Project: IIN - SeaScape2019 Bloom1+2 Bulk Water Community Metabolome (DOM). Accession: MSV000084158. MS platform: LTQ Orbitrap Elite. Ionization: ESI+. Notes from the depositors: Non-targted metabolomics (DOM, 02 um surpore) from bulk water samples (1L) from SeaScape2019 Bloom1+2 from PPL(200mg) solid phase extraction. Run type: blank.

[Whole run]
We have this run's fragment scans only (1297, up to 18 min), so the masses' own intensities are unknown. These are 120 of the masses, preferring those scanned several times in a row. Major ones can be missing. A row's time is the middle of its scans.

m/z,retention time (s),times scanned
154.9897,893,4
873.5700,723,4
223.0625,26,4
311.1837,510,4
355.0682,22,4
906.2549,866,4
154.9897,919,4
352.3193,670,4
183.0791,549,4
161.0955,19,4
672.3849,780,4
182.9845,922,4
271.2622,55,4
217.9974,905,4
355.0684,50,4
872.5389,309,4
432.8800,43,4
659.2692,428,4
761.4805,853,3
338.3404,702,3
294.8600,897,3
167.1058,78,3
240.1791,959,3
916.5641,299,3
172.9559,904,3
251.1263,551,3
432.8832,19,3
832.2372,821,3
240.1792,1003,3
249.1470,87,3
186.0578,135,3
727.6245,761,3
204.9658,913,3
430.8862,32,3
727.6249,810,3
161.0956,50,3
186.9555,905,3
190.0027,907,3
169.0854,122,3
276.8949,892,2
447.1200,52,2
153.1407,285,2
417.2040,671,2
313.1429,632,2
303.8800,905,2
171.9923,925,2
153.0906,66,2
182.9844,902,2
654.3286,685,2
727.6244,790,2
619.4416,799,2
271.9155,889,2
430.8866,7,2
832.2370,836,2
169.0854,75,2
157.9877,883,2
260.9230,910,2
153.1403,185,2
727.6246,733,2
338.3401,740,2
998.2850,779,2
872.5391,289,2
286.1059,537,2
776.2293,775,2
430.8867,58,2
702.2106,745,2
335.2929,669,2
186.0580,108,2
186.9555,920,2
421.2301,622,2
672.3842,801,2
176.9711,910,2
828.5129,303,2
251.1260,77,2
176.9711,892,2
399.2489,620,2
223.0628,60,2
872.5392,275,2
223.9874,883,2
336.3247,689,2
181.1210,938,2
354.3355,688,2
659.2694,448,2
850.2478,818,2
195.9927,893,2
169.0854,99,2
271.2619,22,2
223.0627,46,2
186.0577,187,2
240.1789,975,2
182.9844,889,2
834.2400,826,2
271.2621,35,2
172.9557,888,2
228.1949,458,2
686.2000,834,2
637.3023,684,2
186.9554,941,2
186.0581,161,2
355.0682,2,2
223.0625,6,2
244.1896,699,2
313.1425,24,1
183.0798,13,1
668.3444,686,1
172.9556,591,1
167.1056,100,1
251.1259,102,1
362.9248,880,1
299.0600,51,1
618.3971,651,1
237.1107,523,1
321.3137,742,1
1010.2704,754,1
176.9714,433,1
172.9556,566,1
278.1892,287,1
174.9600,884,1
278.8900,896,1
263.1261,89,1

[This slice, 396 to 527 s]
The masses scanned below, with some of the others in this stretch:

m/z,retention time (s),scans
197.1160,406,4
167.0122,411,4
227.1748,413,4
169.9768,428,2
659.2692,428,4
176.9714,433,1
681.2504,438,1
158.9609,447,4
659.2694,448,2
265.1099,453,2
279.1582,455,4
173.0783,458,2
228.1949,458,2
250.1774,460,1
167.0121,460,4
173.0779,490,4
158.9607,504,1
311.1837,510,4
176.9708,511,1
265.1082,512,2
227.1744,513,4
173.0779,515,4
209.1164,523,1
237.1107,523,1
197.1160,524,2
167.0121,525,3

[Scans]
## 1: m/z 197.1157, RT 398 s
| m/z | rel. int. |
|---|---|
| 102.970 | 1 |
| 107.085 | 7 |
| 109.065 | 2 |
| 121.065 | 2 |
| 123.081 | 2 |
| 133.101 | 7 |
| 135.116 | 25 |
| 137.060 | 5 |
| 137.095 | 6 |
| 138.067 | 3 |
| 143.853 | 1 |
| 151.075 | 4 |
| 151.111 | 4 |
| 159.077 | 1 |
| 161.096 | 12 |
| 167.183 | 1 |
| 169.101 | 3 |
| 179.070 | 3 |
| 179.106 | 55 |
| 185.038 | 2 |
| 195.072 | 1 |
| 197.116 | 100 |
Level 3: C11H16O3 | [M+H]+ | Loliolide or isomer | CC1(C)CC(O)CC2(C)OC(=O)C=C12.
Fragment ions:
m/z 107.085 C8H11+ loss of C3H6O3
m/z 109.065 C7H9O+ loss of C4H8O2
m/z 121.065 C8H9O+ loss of C3H8O2
m/z 123.081 C8H11O+ loss of C3H6O2
m/z 133.101 C10H13+ loss of CH2O2 + H2O
m/z 135.116 C10H15+ loss of CH2O3
m/z 137.060 C8H9O2+ loss of C3H8O
m/z 137.095 C9H13O+ loss of C2H4O2
m/z 151.075 C9H11O2+ loss of C2H6O
m/z 151.111 C10H15O+ loss of CH2O2
m/z 161.096 C11H13O+ loss of 2 H2O
m/z 179.106 C11H15O2+ loss of H2O
m/z 197.116 C11H17O3+ precursor

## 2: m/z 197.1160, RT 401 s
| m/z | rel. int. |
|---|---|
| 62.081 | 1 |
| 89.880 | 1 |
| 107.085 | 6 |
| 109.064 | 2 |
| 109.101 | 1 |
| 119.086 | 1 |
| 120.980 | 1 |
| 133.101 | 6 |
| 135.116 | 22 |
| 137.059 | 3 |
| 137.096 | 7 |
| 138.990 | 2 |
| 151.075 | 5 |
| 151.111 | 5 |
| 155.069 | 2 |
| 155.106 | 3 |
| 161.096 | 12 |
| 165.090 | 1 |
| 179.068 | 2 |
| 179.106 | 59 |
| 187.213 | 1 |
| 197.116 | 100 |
Level 3: C11H16O3 | [M+H]+ | Loliolide or isomer | CC1(C)CC(O)CC2(C)OC(=O)C=C12.
Fragment ions:
m/z 107.085 C8H11+ loss of C3H6O3
m/z 109.064 C7H9O+ loss of C4H8O2
m/z 109.101 C8H13+ loss of C3H4O3
m/z 119.086 C9H11+ loss of C2H6O3
m/z 133.101 C10H13+ loss of CH2O2 + H2O
m/z 135.116 C10H15+ loss of CH2O3
m/z 137.059 C8H9O2+ loss of C3H8O
m/z 137.096 C9H13O+ loss of C2H4O2
m/z 151.075 C9H11O2+ loss of C2H6O
m/z 151.111 C10H15O+ loss of CH2O2
m/z 161.096 C11H13O+ loss of 2 H2O
m/z 179.106 C11H15O2+ loss of H2O
m/z 197.116 C11H17O3+ precursor

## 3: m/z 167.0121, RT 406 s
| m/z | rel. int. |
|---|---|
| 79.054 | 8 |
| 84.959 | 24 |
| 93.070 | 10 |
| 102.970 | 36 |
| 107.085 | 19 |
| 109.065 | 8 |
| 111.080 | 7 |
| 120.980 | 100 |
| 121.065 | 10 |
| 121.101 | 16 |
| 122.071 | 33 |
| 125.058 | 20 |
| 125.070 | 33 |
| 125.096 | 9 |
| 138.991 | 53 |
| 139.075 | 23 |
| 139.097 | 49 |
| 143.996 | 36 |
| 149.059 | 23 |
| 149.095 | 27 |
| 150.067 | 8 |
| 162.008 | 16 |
Unassigned.

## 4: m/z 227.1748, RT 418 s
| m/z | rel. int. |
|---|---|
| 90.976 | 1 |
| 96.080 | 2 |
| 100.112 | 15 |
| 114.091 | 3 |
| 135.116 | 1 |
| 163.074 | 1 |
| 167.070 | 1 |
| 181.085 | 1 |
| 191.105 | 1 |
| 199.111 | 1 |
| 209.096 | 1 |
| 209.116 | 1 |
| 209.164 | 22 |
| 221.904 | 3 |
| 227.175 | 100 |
Likely formula C12H22N2O2 ([M+H]+, ion C12H23N2O2+).
Structure candidates for C12H22N2O2 [M+H]+, most likely first:
1,8-diazacyclotetradeca-7,14-diene-7,14-diol, OC1=NCCCCCC(O)=NCCCCC1 40%
1,8-diazacyclotetradecane-2,7-dione, O=C1CCCCC(=O)NCCCCCCN1 11%
6-(3,4,5,6-tetrahydro-2H-azepin-7-ylamino)hexanoic acid, O=C(O)CCCCCNC1=NCCCCC1 6%
other 43%
Fragment ions:
m/z 96.080 C6H10N+ loss of C6H13NO2
m/z 100.112 C6H14N+ loss of C6H9NO2
m/z 114.091 C6H12NO+ loss of C6H11NO
m/z 209.164 C12H21N2O+ loss of H2O
m/z 227.175 C12H23N2O2+ precursor

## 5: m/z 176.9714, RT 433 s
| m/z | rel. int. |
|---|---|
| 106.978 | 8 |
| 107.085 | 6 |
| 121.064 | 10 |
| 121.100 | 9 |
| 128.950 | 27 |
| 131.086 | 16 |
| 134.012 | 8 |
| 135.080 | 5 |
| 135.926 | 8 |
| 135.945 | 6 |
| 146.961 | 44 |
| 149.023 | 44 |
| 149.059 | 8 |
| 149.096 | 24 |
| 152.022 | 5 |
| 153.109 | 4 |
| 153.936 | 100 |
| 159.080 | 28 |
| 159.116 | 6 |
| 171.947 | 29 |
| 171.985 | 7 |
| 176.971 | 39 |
Losses from the precursor: CH2O to 146.961.

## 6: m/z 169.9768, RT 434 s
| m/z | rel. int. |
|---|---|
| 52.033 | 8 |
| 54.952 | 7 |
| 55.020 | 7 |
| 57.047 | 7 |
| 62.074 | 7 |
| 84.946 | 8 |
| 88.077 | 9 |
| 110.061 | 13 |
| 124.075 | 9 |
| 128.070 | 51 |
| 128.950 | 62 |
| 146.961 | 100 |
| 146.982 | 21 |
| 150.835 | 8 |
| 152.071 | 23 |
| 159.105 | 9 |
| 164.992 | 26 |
Likely inorganic or metal-containing ion.

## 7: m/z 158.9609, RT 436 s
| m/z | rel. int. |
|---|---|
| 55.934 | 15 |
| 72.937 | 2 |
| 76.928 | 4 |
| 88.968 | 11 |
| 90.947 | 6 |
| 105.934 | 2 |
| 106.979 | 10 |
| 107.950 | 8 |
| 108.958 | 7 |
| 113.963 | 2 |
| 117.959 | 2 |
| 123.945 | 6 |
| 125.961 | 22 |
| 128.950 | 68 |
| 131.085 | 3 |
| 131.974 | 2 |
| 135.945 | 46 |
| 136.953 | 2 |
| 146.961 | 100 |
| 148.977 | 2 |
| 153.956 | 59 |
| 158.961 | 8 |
Likely inorganic or metal-containing ion.

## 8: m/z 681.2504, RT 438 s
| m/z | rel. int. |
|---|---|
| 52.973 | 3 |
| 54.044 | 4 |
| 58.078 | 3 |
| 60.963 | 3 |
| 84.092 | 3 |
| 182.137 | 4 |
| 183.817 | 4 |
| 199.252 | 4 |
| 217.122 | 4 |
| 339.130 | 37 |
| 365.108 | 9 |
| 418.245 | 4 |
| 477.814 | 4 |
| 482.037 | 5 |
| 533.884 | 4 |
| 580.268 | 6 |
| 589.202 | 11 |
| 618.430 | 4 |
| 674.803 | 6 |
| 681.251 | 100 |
Likely formula C35H38N4O9 ([M+Na]+, ion C35H38N4NaO9+). Another ion of the same compound would help confirm this.
Fragment ions:
m/z 217.122 C14H17O2+
m/z 580.268 C34H36N4O5+•
m/z 589.202 C32H30N4NaO6+ loss of C3H8O3
m/z 681.251 C35H38N4NaO9+ precursor

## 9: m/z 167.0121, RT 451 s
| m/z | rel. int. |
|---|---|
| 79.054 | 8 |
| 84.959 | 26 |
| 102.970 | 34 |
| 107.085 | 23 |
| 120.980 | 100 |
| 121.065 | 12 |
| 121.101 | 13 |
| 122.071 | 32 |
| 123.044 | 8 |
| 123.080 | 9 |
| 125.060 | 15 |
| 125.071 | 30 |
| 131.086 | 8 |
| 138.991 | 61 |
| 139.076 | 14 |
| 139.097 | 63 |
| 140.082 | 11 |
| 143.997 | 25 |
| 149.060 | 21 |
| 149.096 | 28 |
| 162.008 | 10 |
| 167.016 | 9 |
No confident match or formula.

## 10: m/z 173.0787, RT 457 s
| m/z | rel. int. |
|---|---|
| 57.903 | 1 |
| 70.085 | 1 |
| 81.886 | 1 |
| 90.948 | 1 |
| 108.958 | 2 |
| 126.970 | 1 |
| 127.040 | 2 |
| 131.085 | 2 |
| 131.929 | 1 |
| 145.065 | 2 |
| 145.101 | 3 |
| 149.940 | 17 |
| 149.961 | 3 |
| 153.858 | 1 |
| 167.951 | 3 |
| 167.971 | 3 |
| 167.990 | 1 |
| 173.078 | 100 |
No annotation.

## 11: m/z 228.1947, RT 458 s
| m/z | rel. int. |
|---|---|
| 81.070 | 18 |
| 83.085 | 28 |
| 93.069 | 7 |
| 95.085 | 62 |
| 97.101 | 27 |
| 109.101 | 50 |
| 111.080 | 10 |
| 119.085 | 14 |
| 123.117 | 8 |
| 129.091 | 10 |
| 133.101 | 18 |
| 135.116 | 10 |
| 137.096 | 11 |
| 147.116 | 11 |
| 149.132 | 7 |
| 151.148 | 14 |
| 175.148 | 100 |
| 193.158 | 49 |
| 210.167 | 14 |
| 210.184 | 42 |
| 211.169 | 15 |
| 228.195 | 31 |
Composition C13H26NO2+; not identified further.
Fragment ions:
m/z 81.070 C6H9+ loss of C7H17NO2
m/z 83.085 C6H11+ loss of C7H15NO2
m/z 93.069 C7H9+
m/z 95.085 C7H11+ loss of C6H15NO2
m/z 97.101 C7H13+ loss of C6H13NO2
m/z 109.101 C8H13+ loss of C5H13NO2
m/z 111.080 C7H11O+ loss of C6H15NO
m/z 119.085 C9H11+
m/z 123.117 C9H15+ loss of C4H11NO2
m/z 129.091 C7H13O2+ loss of C6H13N
m/z 133.101 C10H13+
m/z 135.116 C10H15+
m/z 147.116 C11H15+
m/z 149.132 C11H17+
m/z 151.148 C11H19+ loss of C2H7NO2
m/z 175.148 C13H19+ loss of 2 H2O + NH3
m/z 193.158 C13H21O+ loss of H2O + NH3
m/z 210.184 C13H24NO+ loss of H2O
m/z 211.169 C13H23O2+ loss of NH3
m/z 228.195 C13H26NO2+ precursor

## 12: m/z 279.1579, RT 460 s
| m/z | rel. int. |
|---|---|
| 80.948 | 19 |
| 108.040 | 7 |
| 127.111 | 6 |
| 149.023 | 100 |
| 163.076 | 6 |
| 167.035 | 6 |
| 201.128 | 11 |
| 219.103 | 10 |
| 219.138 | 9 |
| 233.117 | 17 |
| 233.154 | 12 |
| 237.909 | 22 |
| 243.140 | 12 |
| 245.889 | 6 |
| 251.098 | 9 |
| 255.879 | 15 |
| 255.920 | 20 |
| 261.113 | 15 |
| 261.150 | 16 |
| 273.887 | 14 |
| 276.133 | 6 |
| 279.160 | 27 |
Likely formula C16H22O4 ([M+H]+, ion C16H23O4+).

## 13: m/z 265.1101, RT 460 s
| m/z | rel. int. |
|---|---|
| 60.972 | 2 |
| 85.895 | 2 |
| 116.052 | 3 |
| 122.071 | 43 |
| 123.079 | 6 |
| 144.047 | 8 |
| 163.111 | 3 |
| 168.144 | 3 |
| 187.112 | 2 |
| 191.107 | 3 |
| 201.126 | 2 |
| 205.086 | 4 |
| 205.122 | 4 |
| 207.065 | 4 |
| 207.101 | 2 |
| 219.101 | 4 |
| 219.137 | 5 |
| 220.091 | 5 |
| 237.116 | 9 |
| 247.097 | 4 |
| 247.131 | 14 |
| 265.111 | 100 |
Ion formula probably C12H17N4OS+.
Fragment ions:
m/z 116.052 C5H10NS+ loss of C7H7N3O
m/z 122.071 C6H8N3+ loss of C6H9NOS
m/z 123.079 C8H11O+ loss of C4H6N4S
m/z 144.047 C6H10NOS+ loss of C6H7N3
m/z 220.091 C11H14N3S+ loss of CH3NO
m/z 237.116 C11H17N4S+ loss of CO
m/z 265.111 C12H17N4OS+ precursor

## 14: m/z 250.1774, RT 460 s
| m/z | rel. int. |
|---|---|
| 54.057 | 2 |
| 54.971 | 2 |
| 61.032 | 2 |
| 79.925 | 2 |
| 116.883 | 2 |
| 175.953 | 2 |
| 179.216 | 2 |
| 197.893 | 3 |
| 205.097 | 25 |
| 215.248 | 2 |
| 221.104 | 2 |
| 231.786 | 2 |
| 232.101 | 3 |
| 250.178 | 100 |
Composition C13H25NNaO2+; not identified further. Another ion of the same compound would help confirm this.

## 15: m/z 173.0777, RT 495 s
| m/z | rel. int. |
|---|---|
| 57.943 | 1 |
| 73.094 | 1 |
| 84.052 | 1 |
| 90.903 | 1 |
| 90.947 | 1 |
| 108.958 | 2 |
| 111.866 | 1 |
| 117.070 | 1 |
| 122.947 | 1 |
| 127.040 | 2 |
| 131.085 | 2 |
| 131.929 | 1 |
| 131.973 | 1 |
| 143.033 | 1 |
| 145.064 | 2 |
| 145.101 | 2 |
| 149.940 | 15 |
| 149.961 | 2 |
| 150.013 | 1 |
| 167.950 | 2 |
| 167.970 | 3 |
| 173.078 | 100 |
Ion formula probably C6H14NaO4+.

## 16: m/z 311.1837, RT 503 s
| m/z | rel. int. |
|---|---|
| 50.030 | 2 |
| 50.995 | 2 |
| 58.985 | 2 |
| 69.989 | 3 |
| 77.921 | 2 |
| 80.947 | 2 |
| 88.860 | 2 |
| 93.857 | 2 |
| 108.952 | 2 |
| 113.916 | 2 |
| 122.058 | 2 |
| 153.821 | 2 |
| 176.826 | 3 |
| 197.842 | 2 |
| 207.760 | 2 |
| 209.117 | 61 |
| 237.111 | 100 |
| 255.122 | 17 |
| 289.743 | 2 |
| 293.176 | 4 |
Ion formula probably C17H27O5+. This spectrum alone may not be enough to confirm it.
Fragment ions:
m/z 209.117 C12H17O3+ loss of C5H10O2
m/z 237.111 C13H17O4+ loss of C4H10O
m/z 255.122 C13H19O5+ loss of C4H8

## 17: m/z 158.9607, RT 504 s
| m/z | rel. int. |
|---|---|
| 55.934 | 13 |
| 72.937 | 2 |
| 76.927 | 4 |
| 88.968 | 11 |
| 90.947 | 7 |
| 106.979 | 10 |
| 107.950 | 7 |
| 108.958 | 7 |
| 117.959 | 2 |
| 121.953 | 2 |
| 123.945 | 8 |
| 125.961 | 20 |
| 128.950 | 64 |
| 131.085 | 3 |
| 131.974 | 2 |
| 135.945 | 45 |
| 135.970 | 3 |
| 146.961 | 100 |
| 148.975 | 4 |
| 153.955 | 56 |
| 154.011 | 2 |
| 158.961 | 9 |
Likely inorganic or metal-containing ion.

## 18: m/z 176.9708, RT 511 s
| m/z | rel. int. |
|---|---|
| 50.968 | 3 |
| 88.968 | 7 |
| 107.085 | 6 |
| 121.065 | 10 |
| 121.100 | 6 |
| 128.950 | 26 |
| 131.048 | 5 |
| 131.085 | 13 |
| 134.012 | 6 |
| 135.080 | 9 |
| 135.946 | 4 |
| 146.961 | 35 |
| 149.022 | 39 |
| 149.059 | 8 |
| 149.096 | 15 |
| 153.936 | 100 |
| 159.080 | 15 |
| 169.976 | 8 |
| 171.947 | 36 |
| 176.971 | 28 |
Losses from the precursor: CH2O to 146.961.

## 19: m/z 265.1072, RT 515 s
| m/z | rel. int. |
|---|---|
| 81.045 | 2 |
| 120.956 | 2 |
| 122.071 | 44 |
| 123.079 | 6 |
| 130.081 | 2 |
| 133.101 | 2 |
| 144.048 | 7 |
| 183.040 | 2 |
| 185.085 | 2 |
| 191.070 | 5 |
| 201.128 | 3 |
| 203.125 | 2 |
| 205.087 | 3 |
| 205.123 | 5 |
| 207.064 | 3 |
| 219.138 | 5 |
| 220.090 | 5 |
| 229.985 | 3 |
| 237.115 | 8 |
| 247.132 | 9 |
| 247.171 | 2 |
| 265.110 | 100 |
Fragments with one fitting formula: 81.045 C4H5N2+. Tentative formulas, best first: C15H13N4O+, score 0.09.

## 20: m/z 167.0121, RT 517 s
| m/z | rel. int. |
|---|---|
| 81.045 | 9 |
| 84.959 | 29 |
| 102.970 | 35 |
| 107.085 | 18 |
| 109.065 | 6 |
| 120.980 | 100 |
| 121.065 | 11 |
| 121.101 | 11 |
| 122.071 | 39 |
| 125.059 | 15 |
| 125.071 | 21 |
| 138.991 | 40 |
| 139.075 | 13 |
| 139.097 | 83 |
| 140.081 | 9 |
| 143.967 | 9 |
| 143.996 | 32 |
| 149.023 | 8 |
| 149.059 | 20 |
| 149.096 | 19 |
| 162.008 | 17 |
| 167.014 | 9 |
No confident match or formula.

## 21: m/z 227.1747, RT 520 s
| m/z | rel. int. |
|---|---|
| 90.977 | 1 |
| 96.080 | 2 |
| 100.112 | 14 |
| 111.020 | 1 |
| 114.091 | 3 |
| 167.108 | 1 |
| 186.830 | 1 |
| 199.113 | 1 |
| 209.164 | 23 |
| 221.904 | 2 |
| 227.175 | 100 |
Likely formula C12H22N2O2 ([M+H]+, ion C12H23N2O2+).
Structure candidates for C12H22N2O2 [M+H]+, most likely first:
1,8-diazacyclotetradeca-7,14-diene-7,14-diol, OC1=NCCCCCC(O)=NCCCCC1 41%
1,8-diazacyclotetradecane-2,7-dione, O=C1CCCCC(=O)NCCCCCCN1 11%
6-(3,4,5,6-tetrahydro-2H-azepin-7-ylamino)hexanoic acid, O=C(O)CCCCCNC1=NCCCCC1 6%
other 42%
Fragment ions:
m/z 96.080 C6H10N+ loss of C6H13NO2
m/z 100.112 C6H14N+ loss of C6H9NO2
m/z 114.091 C6H12NO+ loss of C6H11NO
m/z 209.164 C12H21N2O+ loss of H2O
m/z 227.175 C12H23N2O2+ precursor

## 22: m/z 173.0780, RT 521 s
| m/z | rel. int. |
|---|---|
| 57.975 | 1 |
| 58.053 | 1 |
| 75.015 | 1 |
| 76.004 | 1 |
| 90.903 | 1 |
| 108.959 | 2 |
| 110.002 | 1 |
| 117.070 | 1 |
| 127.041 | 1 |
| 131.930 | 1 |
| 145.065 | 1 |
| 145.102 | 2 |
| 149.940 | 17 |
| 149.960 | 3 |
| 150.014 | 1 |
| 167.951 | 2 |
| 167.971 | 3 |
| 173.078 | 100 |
Ion formula probably C6H14NaO4+.

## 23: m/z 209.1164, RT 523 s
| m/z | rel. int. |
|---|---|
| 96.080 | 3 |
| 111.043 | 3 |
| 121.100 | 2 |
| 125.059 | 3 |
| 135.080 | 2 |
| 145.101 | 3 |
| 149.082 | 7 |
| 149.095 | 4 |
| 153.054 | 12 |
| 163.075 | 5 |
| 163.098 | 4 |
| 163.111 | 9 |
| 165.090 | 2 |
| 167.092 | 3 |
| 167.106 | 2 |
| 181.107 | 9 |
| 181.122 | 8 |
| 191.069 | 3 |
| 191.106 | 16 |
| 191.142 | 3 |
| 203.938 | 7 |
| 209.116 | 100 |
Composition C12H17O3+; not identified further.
Fragment ions:
m/z 111.043 C6H7O2+ loss of C6H10O
m/z 121.100 C9H13+ loss of C3H4O3
m/z 125.059 C7H9O2+ loss of C5H8O
m/z 135.080 C9H11O+ loss of C3H6O2
m/z 145.101 C11H13+ loss of CH2O2 + H2O
m/z 149.095 C10H13O+ loss of C2H4O2
m/z 153.054 C8H9O3+ loss of C4H8
m/z 163.075 C10H11O2+ loss of C2H6O
m/z 163.111 C11H15O+ loss of CH2O2
m/z 165.090 C10H13O2+ loss of C2H4O
m/z 167.106 C10H15O2+ loss of C2H2O
m/z 181.122 C11H17O2+ loss of CO
m/z 191.106 C12H15O2+ loss of H2O
m/z 209.116 C12H17O3+ precursor

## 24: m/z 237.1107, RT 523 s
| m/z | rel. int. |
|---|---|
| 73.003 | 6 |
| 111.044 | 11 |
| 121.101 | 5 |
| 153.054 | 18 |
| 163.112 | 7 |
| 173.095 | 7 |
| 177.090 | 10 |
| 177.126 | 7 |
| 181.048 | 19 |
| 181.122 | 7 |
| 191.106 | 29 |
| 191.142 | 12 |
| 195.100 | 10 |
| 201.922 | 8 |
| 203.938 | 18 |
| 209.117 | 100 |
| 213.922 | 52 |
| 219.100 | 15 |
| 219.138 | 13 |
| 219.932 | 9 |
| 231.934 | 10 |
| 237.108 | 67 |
Losses from the precursor: H2O to 219.100, CO to 209.117, CH2O2 to 191.106, C4H8 to 181.048. Fragments with one fitting formula: 163.112 C11H15O+.

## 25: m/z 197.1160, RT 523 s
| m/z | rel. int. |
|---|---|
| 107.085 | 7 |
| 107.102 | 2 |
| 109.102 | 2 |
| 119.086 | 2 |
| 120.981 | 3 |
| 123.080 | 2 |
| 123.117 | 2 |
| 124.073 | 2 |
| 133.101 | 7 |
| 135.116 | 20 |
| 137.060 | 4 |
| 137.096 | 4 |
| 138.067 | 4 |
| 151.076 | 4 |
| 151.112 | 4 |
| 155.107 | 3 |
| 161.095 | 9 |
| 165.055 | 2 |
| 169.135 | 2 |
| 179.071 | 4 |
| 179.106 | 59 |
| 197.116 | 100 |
Formula C11H16O3, ion [M+H]+. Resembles Loliolide (CC1(C)CC(O)CC2(C)OC(=O)C=C12) but not peak for peak; possibly an isomer.
Fragment ions:
m/z 107.085 C8H11+ loss of C3H6O3
m/z 109.102 C8H13+ loss of C3H4O3
m/z 119.086 C9H11+ loss of C2H6O3
m/z 123.080 C8H11O+ loss of C3H6O2
m/z 133.101 C10H13+ loss of CH2O2 + H2O
m/z 135.116 C10H15+ loss of CH2O3
m/z 137.060 C8H9O2+ loss of C3H8O
m/z 137.096 C9H13O+ loss of C2H4O2
m/z 151.112 C10H15O+ loss of CH2O2
m/z 161.095 C11H13O+ loss of 2 H2O
m/z 179.106 C11H15O2+ loss of H2O
m/z 197.116 C11H17O3+ precursor

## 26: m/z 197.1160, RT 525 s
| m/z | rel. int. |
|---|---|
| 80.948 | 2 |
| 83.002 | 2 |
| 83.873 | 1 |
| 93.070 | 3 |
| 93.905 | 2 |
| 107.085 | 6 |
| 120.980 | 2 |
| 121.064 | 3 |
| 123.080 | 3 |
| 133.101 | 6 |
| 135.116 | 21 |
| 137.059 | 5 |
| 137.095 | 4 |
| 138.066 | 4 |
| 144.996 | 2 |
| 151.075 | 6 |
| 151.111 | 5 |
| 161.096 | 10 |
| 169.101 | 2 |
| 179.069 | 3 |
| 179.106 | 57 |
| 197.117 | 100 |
Tentative: Loliolide (C11H16O3, [M+H]+), CC1(C)CC(O)CC2(C)OC(=O)C=C12, or a close isomer.
Fragment ions:
m/z 93.070 C7H9+ loss of C4H8O3
m/z 107.085 C8H11+ loss of C3H6O3
m/z 121.064 C8H9O+ loss of C3H8O2
m/z 123.080 C8H11O+ loss of C3H6O2
m/z 133.101 C10H13+ loss of CH2O2 + H2O
m/z 135.116 C10H15+ loss of CH2O3
m/z 137.059 C8H9O2+ loss of C3H8O
m/z 137.095 C9H13O+ loss of C2H4O2
m/z 151.075 C9H11O2+ loss of C2H6O
m/z 151.111 C10H15O+ loss of CH2O2
m/z 161.096 C11H13O+ loss of 2 H2O
m/z 179.106 C11H15O2+ loss of H2O
m/z 197.117 C11H17O3+ precursor

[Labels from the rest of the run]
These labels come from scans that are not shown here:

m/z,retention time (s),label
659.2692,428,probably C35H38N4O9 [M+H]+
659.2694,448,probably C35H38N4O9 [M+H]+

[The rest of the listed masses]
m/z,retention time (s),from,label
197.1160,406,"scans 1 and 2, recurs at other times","tentatively Loliolide or an isomer, C11H16O3 [M+H]+ (perhaps background, or a peak's tail)"
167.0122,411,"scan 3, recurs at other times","not assigned (perhaps background, or a peak's tail)"
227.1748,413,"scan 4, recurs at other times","probably C12H22N2O2 [M+H]+ (perhaps background, or a peak's tail)"
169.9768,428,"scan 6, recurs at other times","probably an inorganic or metal-containing ion (perhaps background, or a peak's tail)"
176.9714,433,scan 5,not assigned
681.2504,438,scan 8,probably C35H38N4O9 [M+Na]+
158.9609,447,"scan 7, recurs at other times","probably an inorganic or metal-containing ion (perhaps background, or a peak's tail)"
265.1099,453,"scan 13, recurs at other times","tentatively C12H17N4OS+ (perhaps background, or a peak's tail)"
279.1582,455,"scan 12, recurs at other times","probably C16H22O4 [M+H]+ (perhaps background, or a peak's tail)"
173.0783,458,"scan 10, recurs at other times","not assigned (perhaps background, or a peak's tail)"
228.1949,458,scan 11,C13H26NO2+
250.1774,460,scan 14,probably C13H25NNaO2+
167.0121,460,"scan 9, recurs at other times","not assigned (perhaps background, or a peak's tail)"
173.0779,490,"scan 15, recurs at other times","tentatively C6H14NaO4+ (perhaps background, or a peak's tail)"
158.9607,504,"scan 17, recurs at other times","probably an inorganic or metal-containing ion (perhaps background, or a peak's tail)"
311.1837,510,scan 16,tentatively C17H27O5+
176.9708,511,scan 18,not assigned
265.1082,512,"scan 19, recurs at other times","not assigned (perhaps background, or a peak's tail)"
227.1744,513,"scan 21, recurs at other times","probably C12H22N2O2 [M+H]+ (perhaps background, or a peak's tail)"
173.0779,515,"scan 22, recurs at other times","tentatively C6H14NaO4+ (perhaps background, or a peak's tail)"
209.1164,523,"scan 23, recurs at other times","C12H17O3+ (perhaps background, or a peak's tail)"
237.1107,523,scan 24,not assigned
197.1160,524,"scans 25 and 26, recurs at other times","tentatively Loliolide or an isomer, C11H16O3 [M+H]+ (perhaps background, or a peak's tail)"
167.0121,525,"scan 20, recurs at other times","not assigned (perhaps background, or a peak's tail)"